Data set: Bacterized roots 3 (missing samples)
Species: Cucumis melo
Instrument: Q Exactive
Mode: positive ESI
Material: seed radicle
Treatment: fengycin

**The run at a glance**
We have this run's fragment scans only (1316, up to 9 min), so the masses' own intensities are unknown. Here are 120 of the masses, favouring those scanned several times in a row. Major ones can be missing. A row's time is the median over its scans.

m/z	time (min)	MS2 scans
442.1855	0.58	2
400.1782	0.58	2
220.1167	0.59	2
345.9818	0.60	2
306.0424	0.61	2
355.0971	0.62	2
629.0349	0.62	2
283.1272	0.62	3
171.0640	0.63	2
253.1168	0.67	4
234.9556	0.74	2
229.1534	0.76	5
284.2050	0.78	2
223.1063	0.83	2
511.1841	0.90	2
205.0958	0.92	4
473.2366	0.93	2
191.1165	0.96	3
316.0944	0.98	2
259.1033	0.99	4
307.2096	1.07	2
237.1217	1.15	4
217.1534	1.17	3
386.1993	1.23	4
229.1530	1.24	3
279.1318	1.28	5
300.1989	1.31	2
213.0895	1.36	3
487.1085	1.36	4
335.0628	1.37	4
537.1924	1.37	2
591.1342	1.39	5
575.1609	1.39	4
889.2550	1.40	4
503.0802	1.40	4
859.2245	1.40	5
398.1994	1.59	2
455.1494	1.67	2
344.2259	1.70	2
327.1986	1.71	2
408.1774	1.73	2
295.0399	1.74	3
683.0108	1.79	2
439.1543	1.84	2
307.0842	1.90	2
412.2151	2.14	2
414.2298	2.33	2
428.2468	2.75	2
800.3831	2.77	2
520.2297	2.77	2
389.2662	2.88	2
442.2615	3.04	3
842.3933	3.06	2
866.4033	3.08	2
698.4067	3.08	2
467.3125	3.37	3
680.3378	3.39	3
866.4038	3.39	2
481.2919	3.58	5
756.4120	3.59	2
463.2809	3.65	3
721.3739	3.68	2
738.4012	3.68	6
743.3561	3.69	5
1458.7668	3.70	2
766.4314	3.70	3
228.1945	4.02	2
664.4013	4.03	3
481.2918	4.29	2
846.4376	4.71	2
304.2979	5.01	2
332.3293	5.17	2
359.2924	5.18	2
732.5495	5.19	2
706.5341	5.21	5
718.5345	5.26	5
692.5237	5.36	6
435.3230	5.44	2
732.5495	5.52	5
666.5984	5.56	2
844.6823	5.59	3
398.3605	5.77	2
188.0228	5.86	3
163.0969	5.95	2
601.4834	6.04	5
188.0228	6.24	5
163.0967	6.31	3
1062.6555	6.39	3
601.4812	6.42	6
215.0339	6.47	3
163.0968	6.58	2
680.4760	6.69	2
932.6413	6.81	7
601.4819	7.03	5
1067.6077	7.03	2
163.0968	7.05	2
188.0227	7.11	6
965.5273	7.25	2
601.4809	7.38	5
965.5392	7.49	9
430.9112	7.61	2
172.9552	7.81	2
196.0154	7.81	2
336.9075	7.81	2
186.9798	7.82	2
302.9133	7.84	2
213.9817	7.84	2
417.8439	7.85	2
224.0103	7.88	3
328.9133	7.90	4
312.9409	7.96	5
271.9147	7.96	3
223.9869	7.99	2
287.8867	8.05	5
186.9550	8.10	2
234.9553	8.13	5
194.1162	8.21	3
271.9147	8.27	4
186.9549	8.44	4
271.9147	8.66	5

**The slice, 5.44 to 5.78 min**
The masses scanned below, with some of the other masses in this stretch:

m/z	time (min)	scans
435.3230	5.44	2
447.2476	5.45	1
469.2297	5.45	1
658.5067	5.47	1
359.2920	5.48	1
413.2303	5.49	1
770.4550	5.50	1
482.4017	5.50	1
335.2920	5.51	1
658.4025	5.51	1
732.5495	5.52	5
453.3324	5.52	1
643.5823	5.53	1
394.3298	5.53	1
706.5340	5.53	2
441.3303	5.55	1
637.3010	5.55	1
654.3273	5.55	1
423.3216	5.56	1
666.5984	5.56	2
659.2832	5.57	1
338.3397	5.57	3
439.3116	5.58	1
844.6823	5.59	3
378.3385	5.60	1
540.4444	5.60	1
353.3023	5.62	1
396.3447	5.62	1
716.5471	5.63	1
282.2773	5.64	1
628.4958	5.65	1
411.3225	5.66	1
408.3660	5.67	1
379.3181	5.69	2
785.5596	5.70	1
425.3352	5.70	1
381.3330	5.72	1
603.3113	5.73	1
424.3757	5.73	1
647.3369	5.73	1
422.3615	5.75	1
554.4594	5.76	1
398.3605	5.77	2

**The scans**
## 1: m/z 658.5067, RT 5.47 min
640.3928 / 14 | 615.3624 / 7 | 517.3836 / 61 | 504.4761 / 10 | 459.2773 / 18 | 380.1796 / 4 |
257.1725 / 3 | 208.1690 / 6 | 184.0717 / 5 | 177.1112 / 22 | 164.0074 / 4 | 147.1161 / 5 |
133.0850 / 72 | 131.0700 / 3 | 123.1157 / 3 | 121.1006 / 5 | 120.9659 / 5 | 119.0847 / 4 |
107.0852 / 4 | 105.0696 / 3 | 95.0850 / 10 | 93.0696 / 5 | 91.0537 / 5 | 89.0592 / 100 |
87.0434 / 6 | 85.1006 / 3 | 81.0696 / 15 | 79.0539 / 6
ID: Likely formula C33H68O11 ([M+NH4]+, ion C33H72NO11+). Estimated probability 0.74.
Structure candidates for C33H68O11 [M+NH4]+, most likely first:
- C13-Alcohol-10-ethoxylate, CCCCCCCCCCCCCOCCOCCOCCOCCOCCOCCOCCOCCOCCOCCO: 22%
- none of these: 78%
Peaks:
- 459.2773 = C20H43O11+
- 208.1690 = C13H22NO+
- 177.1112 = C8H17O4+
- 147.1161 = C11H15+
- 133.0850 = C6H13O3+
- 121.1006 = C9H13+
- 119.0847 = C9H11+
- 95.0850 = C7H11+
- 93.0696 = C7H9+
- 91.0537 = C7H7+
- 89.0592 = C4H9O2+
- 87.0434 = C4H7O2+
- 81.0696 = C6H9+
- 79.0539 = C6H7+

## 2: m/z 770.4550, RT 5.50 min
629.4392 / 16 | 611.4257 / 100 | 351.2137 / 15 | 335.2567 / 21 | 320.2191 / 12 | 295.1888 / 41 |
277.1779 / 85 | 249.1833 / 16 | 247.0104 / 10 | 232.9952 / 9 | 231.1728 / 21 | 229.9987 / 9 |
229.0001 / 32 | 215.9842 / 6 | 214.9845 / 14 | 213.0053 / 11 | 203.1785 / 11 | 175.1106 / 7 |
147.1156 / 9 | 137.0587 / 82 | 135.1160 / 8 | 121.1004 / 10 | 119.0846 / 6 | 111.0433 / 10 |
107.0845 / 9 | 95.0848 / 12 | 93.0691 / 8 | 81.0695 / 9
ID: Small ions: 147.1156 C11H15+, 135.1160 C10H15+, 121.1004 C9H13+, 119.0846 C9H11+, 111.0433 C6H7O2+, 107.0845 C8H11+, 95.0848 C7H11+, 93.0691 C7H9+, 81.0695 C6H9+.

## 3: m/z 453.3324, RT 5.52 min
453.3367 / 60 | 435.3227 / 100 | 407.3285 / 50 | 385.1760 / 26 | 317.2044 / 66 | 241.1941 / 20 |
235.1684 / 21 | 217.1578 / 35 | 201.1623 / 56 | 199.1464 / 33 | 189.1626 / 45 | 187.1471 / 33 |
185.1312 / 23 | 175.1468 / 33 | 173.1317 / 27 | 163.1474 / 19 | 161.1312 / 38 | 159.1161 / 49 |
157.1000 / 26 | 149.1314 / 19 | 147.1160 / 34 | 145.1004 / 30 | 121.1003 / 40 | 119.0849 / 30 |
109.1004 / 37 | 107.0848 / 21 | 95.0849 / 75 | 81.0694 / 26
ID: Neutral losses: H2O to 435.3227. Small ions: 173.1317 C13H17+, 163.1474 C12H19+, 161.1312 C12H17+, 159.1161 C12H15+, 157.1000 C12H13+, 149.1314 C11H17+, 147.1160 C11H15+, 145.1004 C11H13+, 121.1003 C9H13+, 119.0849 C9H11+, 109.1004 C8H13+, 107.0848 C8H11+, 95.0849 C7H11+, 81.0694 C6H9+.

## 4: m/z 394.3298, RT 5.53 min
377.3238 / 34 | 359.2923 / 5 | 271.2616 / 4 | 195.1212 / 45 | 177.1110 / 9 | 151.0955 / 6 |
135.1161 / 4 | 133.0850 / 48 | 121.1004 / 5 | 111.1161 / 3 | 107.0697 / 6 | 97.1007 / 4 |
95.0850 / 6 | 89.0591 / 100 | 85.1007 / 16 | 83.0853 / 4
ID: Tentative composition C24H44NO3+. This ion alone may not settle the call. Estimated probability 0.76.
Peaks:
- 359.2923 = C24H39O2+
- 121.1004 = C9H13+
- 107.0697 = C4H11O3+
- 95.0850 = C7H11+
- 85.1007 = C6H13+
- 83.0853 = C6H11+

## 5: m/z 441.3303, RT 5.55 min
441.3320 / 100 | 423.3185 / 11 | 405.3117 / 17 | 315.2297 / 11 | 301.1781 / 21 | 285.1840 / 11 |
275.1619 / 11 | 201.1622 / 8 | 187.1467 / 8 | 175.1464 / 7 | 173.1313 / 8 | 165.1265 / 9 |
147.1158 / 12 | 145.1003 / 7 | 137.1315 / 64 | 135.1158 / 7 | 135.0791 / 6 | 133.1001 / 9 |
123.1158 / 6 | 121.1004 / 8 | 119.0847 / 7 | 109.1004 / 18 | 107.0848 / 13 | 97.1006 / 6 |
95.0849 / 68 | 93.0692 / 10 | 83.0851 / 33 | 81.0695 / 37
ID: Neutral losses: H2O to 423.3185. Tentative formulas, best first: C24H45N2O5+ 0.51. If right, neutral C24H44N2O5, [M+H]+. Assuming C24H45N2O5+: fragments: 423.3185 C24H43N2O4+, 315.2297 C21H31O2+, 201.1622 C15H21+, 187.1467 C14H19+, 175.1464 C13H19+, 173.1313 C13H17+, 165.1265 C11H17O+, 147.1158 C11H15+, 145.1003 C11H13+, 137.1315 C10H17+, 135.1158 C10H15+, 135.0791 C9H11O+, 133.1001 C10H13+, 123.1158 C9H15+, 121.1004 C9H13+, 119.0847 C9H11+, 109.1004 C8H13+, 107.0848 C8H11+, 97.1006 C7H13+, 95.0849 C7H11+, 93.0692 C7H9+, 83.0851 C6H11+, 81.0695 C6H9+.

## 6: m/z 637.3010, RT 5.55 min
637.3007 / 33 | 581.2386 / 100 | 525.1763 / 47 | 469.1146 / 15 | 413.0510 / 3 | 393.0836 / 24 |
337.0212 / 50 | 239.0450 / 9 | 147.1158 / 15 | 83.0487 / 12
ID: [M+H]+ of C33H50O8P2; best candidate, uncertain: CC(C)(C)c1ccc(OP2(=O)OCC3(CO2)COP(=O)(Oc2ccc(C(C)(C)C)cc2C(C)(C)C)OC3)c(C(C)(C)C)c1. Estimated probability 0.65. Likely class: Organic phosphoric acids and derivatives.
Structure candidates for C33H50O8P2 [M+H]+, most likely first:
- CC(C)(C)c1ccc(OP2(=O)OCC3(CO2)COP(=O)(Oc2ccc(C(C)(C)C)cc2C(C)(C)C)OC3)c(C(C)(C)C)c1: 65%
- none of these: 35%
Peaks:
- 637.3007 = precursor
- 581.2386 = C29H43O8P2+
- 525.1763 = C25H35O8P2+
- 469.1146 = C21H27O8P2+
- 393.0836 = C15H23O8P2+
- 337.0212 = C11H15O8P2+
- 239.0450 = C11H12O4P+
- 147.1158 = C11H15+
- 83.0487 = C5H7O+

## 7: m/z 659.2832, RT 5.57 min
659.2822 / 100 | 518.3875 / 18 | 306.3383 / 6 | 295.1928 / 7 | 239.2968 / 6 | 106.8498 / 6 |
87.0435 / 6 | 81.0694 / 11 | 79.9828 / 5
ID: Appears at about the same time as scan 6, and together they fit one molecule, C33H50O8P2, as [M+H]+ there and [M+Na]+ here. So this ion is probably C33H50NaO8P2+.

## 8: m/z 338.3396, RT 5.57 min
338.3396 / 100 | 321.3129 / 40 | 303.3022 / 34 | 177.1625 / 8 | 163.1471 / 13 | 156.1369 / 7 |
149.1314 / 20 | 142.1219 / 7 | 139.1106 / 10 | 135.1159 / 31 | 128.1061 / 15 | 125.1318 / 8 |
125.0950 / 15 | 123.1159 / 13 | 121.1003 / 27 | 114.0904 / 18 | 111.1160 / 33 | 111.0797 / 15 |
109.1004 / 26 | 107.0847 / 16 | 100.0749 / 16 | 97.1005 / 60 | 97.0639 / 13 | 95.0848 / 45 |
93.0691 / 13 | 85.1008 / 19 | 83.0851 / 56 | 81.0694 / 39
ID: Likely formula C22H43NO ([M+H]+, ion C22H44NO+). Estimated probability 0.98. Likely class: Fatty Acyls.
Peaks:
- 338.3396 = precursor
- 321.3129 = C22H41O+
- 303.3022 = C22H39+
- 177.1625 = C13H21+
- 163.1471 = C12H19+
- 156.1369 = C9H18NO+
- 149.1314 = C11H17+
- 142.1219 = C8H16NO+
- 139.1106 = C9H15O+
- 135.1159 = C10H15+
- 128.1061 = C7H14NO+
- 125.1318 = C9H17+
- 125.0950 = C8H13O+
- 123.1159 = C9H15+
- 121.1003 = C9H13+
- 114.0904 = C6H12NO+
- 111.1160 = C8H15+
- 111.0797 = C7H11O+
- 109.1004 = C8H13+
- 107.0847 = C8H11+
- 100.0749 = C5H10NO+
- 97.1005 = C7H13+
- 97.0639 = C6H9O+
- 95.0848 = C7H11+
- 93.0691 = C7H9+
- 85.1008 = C6H13+
- 83.0851 = C6H11+
- 81.0694 = C6H9+

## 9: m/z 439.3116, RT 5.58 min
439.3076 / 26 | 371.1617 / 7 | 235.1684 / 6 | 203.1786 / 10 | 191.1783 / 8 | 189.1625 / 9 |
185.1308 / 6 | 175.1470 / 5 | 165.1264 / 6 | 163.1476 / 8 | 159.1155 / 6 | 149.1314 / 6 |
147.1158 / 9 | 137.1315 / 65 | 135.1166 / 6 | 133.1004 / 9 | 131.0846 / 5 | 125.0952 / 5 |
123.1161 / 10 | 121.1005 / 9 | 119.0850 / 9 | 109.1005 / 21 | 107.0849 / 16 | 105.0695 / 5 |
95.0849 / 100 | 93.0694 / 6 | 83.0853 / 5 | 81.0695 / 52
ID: Small ions: 165.1264 C11H17O+, 163.1476 C12H19+, 159.1155 C12H15+, 149.1314 C11H17+, 147.1158 C11H15+, 137.1315 C10H17+, 133.1004 C10H13+, 125.0952 C8H13O+, 123.1161 C9H15+, 121.1005 C9H13+, 119.0850 C9H11+, 109.1005 C8H13+, 107.0849 C8H11+, 105.0695 C8H9+, 95.0849 C7H11+, 93.0694 C7H9+, 83.0853 C6H11+, 81.0695 C6H9+. Tentative formulas, best first: C22H44N2NaO5+ 0.12.

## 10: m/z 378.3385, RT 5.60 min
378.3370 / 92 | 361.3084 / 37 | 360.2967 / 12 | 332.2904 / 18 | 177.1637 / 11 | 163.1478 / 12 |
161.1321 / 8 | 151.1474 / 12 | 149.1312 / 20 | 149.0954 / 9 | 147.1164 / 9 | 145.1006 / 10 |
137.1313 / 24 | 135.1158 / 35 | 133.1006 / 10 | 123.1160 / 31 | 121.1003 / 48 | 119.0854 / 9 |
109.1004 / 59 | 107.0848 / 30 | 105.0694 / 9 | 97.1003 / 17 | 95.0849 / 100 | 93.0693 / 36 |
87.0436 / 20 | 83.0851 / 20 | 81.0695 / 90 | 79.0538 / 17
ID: Small ions: 151.1474 C11H19+, 149.1312 C11H17+, 149.0954 C10H13O+, 147.1164 C11H15+, 145.1006 C11H13+, 137.1313 C10H17+, 135.1158 C10H15+, 133.1006 C10H13+, 123.1160 C9H15+, 121.1003 C9H13+, 119.0854 C9H11+, 109.1004 C8H13+, 107.0848 C8H11+, 105.0694 C8H9+, 97.1003 C7H13+, 95.0849 C7H11+, 93.0693 C7H9+, 87.0436 C4H7O2+, 83.0851 C6H11+, 81.0695 C6H9+, 79.0538 C6H7+.

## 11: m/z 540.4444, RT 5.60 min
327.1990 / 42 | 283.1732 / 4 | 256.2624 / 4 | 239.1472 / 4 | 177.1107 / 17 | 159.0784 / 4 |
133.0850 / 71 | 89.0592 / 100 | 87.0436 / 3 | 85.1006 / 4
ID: Tentatively CCCCCCCCCCCCCCOCCOCCOCCOCCOCCOCCOCCO or a related isomer (C28H58O8, [M+NH4]+). Estimated probability 0.60. Likely class: Organooxygen compounds.
Peaks:
- 327.1990 = C14H31O8+

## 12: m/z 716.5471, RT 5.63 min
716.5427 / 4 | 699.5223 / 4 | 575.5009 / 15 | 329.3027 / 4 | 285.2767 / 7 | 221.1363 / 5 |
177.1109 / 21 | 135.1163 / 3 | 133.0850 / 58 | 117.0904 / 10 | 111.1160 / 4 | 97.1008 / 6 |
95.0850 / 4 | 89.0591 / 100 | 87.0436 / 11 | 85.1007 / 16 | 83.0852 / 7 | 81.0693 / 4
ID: Tentatively CCCCCCCCCCCCCCOCCOCCOCCOCCOCCOCCOCCOCCOCCOCCOCCO or a related isomer (C36H74O12, [M+NH4]+). Estimated probability 0.69. Likely class: Organooxygen compounds.
Peaks:
- 716.5427 = precursor
- 285.2767 = C18H37O2+
- 221.1363 = C10H21O5+
- 177.1109 = C8H17O4+
- 133.0850 = C6H13O3+
- 117.0904 = C6H13O2+
- 111.1160 = C8H15+
- 97.1008 = C7H13+
- 95.0850 = C7H11+
- 89.0591 = C4H9O2+
- 87.0436 = C4H7O2+
- 85.1007 = C6H13+
- 83.0852 = C6H11+
- 81.0693 = C6H9+

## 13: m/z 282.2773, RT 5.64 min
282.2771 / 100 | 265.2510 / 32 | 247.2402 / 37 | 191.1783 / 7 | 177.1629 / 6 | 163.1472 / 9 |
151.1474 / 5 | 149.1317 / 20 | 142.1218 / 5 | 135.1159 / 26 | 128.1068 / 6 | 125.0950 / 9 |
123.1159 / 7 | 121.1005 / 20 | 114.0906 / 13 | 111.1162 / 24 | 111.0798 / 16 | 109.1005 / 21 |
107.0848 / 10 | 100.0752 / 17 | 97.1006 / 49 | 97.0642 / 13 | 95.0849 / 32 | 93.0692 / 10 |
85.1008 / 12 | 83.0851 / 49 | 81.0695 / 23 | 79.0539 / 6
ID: A weak lead: FA 18:1 amide, C18H35NO, [M+H]+. Estimated probability 0.52.
Peaks:
- 282.2771 = precursor
- 265.2510 = C18H33O+
- 247.2402 = C18H31+
- 151.1474 = C11H19+
- 149.1317 = C11H17+
- 142.1218 = C8H16NO+
- 135.1159 = C10H15+
- 128.1068 = C7H14NO+
- 125.0950 = C8H13O+
- 123.1159 = C9H15+
- 121.1005 = C9H13+
- 114.0906 = C6H12NO+
- 111.1162 = C8H15+
- 111.0798 = C7H11O+
- 109.1005 = C8H13+
- 107.0848 = C8H11+
- 100.0752 = C5H10NO+
- 97.1006 = C7H13+
- 97.0642 = C6H9O+
- 95.0849 = C7H11+
- 93.0692 = C7H9+
- 85.1008 = C6H13+
- 83.0851 = C6H11+
- 81.0695 = C6H9+
- 79.0539 = C6H7+

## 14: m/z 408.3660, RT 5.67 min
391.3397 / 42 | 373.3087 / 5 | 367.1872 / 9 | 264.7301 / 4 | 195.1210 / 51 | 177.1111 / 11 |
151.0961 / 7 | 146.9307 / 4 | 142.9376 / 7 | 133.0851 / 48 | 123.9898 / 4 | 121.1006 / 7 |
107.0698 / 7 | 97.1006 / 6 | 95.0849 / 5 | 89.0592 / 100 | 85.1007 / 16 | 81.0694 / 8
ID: Tentatively 2-[2-[2-(2-tetradecoxyethoxy)ethoxy]ethoxy]ethanol, CCCCCCCCCCCCCCOCCOCCOCCOCCO or a related isomer (C22H46O5, [M+NH4]+). Estimated probability 0.67. Likely class: Organooxygen compounds.
Peaks:
- 391.3397 = C22H47O5+
- 195.1210 = C8H19O5+
- 151.0961 = C6H15O4+
- 121.1006 = C9H13+
- 107.0698 = C4H11O3+
- 97.1006 = C7H13+
- 95.0849 = C7H11+
- 85.1007 = C6H13+
- 81.0694 = C6H9+

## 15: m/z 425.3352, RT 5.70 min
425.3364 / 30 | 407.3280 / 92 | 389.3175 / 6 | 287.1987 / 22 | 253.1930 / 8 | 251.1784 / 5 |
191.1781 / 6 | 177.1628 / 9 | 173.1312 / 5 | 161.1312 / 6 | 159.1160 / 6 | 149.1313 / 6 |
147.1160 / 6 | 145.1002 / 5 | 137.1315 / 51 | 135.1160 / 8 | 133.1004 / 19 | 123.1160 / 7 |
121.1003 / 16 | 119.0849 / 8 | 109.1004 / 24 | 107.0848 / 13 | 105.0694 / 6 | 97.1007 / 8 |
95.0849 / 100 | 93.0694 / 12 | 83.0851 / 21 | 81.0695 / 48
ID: Small ions: 161.1312 C12H17+, 159.1160 C12H15+, 149.1313 C11H17+, 147.1160 C11H15+, 145.1002 C11H13+, 137.1315 C10H17+, 135.1160 C10H15+, 133.1004 C10H13+, 123.1160 C9H15+, 121.1003 C9H13+, 119.0849 C9H11+, 109.1004 C8H13+, 107.0848 C8H11+, 105.0694 C8H9+, 97.1007 C7H13+, 95.0849 C7H11+, 93.0694 C7H9+, 83.0851 C6H11+, 81.0695 C6H9+.

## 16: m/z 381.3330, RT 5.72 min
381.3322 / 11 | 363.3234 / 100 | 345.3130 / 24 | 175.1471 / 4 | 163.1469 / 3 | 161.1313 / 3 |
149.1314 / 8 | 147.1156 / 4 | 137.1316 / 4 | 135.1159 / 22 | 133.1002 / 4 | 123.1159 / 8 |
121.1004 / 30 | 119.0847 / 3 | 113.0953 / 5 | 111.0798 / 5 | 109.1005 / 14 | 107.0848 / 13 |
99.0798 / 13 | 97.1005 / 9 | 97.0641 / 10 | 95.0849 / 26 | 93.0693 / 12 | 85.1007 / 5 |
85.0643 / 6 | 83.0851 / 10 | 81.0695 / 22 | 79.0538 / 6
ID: The ion is C24H45O3+. Estimated probability 1.00. Likely class: Fatty Acyls.
Peaks:
- 381.3322 = precursor
- 363.3234 = C24H43O2+
- 345.3130 = C24H41O+
- 149.1314 = C11H17+
- 137.1316 = C10H17+
- 135.1159 = C10H15+
- 133.1002 = C10H13+
- 123.1159 = C9H15+
- 121.1004 = C9H13+
- 113.0953 = C7H13O+
- 111.0798 = C7H11O+
- 109.1005 = C8H13+
- 107.0848 = C8H11+
- 99.0798 = C6H11O+
- 97.1005 = C7H13+
- 97.0641 = C6H9O+
- 95.0849 = C7H11+
- 93.0693 = C7H9+
- 85.1007 = C6H13+
- 85.0643 = C5H9O+
- 83.0851 = C6H11+
- 81.0695 = C6H9+
- 79.0538 = C6H7+

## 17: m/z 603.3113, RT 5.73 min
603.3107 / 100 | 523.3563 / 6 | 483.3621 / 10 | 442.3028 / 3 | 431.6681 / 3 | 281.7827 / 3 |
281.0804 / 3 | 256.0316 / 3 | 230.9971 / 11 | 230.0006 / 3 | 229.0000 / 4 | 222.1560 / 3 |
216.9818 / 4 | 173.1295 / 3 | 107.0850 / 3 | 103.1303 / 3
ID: Neutral losses: SO3 to 523.3563. Small ions: 107.0850 C8H11+.

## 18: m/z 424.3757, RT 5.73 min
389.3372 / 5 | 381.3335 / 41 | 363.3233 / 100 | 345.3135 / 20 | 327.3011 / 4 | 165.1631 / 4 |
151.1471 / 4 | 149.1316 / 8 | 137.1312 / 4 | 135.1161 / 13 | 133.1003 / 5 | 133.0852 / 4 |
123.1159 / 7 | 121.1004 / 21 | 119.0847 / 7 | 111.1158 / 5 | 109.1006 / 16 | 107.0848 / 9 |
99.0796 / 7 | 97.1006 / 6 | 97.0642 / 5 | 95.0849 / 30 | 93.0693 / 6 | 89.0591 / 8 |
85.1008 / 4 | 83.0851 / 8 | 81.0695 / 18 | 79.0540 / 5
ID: Tentative composition C26H50NO3+. Estimated probability 0.85.
Peaks:
- 389.3372 = C26H45O2+
- 381.3335 = C24H45O3+
- 363.3233 = C24H43O2+
- 345.3135 = C24H41O+
- 165.1631 = C12H21+
- 149.1316 = C11H17+
- 137.1312 = C10H17+
- 135.1161 = C10H15+
- 133.1003 = C10H13+
- 123.1159 = C9H15+
- 121.1004 = C9H13+
- 119.0847 = C9H11+
- 111.1158 = C8H15+
- 109.1006 = C8H13+
- 107.0848 = C8H11+
- 99.0796 = C6H11O+
- 97.1006 = C7H13+
- 97.0642 = C6H9O+
- 95.0849 = C7H11+
- 93.0693 = C7H9+
- 83.0851 = C6H11+
- 81.0695 = C6H9+
- 79.0540 = C6H7+

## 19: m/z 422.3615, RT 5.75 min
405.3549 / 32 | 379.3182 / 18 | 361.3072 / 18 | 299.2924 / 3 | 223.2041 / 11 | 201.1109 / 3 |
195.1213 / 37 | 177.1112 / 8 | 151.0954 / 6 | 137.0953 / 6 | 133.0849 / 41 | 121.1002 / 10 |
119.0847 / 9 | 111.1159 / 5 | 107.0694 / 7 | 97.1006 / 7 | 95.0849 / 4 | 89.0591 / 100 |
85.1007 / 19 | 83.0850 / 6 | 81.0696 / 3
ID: Small ions: 151.0954 C6H15O4+, 137.0953 C9H13O+, 133.0849 C6H13O3+, 121.1002 C9H13+, 119.0847 C9H11+, 107.0694 C4H11O3+, 97.1006 C7H13+, 89.0591 C4H9O2+, 85.1007 C6H13+, 83.0850 C6H11+. Commonly read as 133.0849 (polyethylene glycol unit), 89.0591 (polyethylene glycol unit), though other structures fit.

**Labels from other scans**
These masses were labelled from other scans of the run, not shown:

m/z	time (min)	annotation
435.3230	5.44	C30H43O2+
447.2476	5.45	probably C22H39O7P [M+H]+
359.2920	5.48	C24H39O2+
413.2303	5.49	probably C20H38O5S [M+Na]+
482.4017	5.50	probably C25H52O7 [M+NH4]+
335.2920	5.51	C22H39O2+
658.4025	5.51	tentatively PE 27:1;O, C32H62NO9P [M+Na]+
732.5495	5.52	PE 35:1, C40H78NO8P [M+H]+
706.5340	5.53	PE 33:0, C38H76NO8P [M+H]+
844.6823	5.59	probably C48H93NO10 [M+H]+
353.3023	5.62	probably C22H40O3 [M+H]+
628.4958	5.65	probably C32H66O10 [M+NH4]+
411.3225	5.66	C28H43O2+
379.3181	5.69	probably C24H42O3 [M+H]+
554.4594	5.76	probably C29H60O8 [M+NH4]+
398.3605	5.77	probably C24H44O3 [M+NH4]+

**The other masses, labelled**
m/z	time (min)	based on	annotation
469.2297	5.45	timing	probably [M+Na]+ of the molecule that gives 447.2476 (C22H39O7P)
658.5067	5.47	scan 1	probably C33H68O11 [M+NH4]+
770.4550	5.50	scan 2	unknown
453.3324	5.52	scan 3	unknown
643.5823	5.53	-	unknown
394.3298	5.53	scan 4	tentatively C24H44NO3+
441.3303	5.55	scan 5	unknown
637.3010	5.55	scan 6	tentatively CC(C)(C)c1ccc(OP2(=O)OCC3(CO2)COP(=O)(Oc2ccc(C(C)(C)C)cc2C(C)(C)C)OC3)c(C(C)(C)C)c1, C33H50O8P2 [M+H]+, usually a lab contaminant
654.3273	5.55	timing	probably [M+NH4]+ of the molecule that gives 637.3010 (C33H50O8P2), usually a lab contaminant
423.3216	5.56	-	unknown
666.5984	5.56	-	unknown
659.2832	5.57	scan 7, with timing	probably [M+Na]+ of the molecule that gives 637.3010 (C33H50O8P2), usually a lab contaminant
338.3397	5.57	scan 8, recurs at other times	probably C22H43NO [M+H]+ (perhaps background, or a peak's tail)
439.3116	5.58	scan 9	unknown
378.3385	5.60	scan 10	unknown
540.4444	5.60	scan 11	tentatively CCCCCCCCCCCCCCOCCOCCOCCOCCOCCOCCOCCO or an isomer, C28H58O8 [M+NH4]+, usually a lab contaminant
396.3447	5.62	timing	probably [M+NH4]+ of the molecule that gives 379.3181 (C24H42O3)
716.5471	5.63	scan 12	tentatively CCCCCCCCCCCCCCOCCOCCOCCOCCOCCOCCOCCOCCOCCOCCOCCO or an isomer, C36H74O12 [M+NH4]+, usually a lab contaminant
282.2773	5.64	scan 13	tentatively FA 18:1 amide, C18H35NO [M+H]+, usually a lab contaminant
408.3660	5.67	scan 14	tentatively 2-[2-[2-(2-tetradecoxyethoxy)ethoxy]ethoxy]ethanol or an isomer, C22H46O5 [M+NH4]+, usually a lab contaminant
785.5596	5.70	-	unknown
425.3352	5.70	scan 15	unknown
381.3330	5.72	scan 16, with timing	probably [M+H]+ of the molecule that gives 398.3605 (C24H44O3)
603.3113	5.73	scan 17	unknown
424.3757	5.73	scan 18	tentatively C26H50NO3+
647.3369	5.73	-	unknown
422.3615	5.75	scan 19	unknown

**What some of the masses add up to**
- At 5.45 min, 2 masses probably come from one molecule, C22H39O7P: 447.2476 [M+H]+ and 469.2297 [M+Na]+.
- At 5.55 min, 3 masses probably come from one molecule, tentatively CC(C)(C)c1ccc(OP2(=O)OCC3(CO2)COP(=O)(Oc2ccc(C(C)(C)C)cc2C(C)(C)C)OC3)c(C(C)(C)C)c1 (C33H50O8P2), usually a lab contaminant: 637.3010 [M+H]+, 659.2832 [M+Na]+ and 654.3273 [M+NH4]+.
- At 5.69 min, 2 masses probably come from one molecule, C24H42O3: 379.3181 [M+H]+ and 396.3447 [M+NH4]+.
- At 5.77 min, 2 masses probably come from one molecule, C24H44O3: 398.3605 [M+NH4]+ and 381.3330 [M+H]+.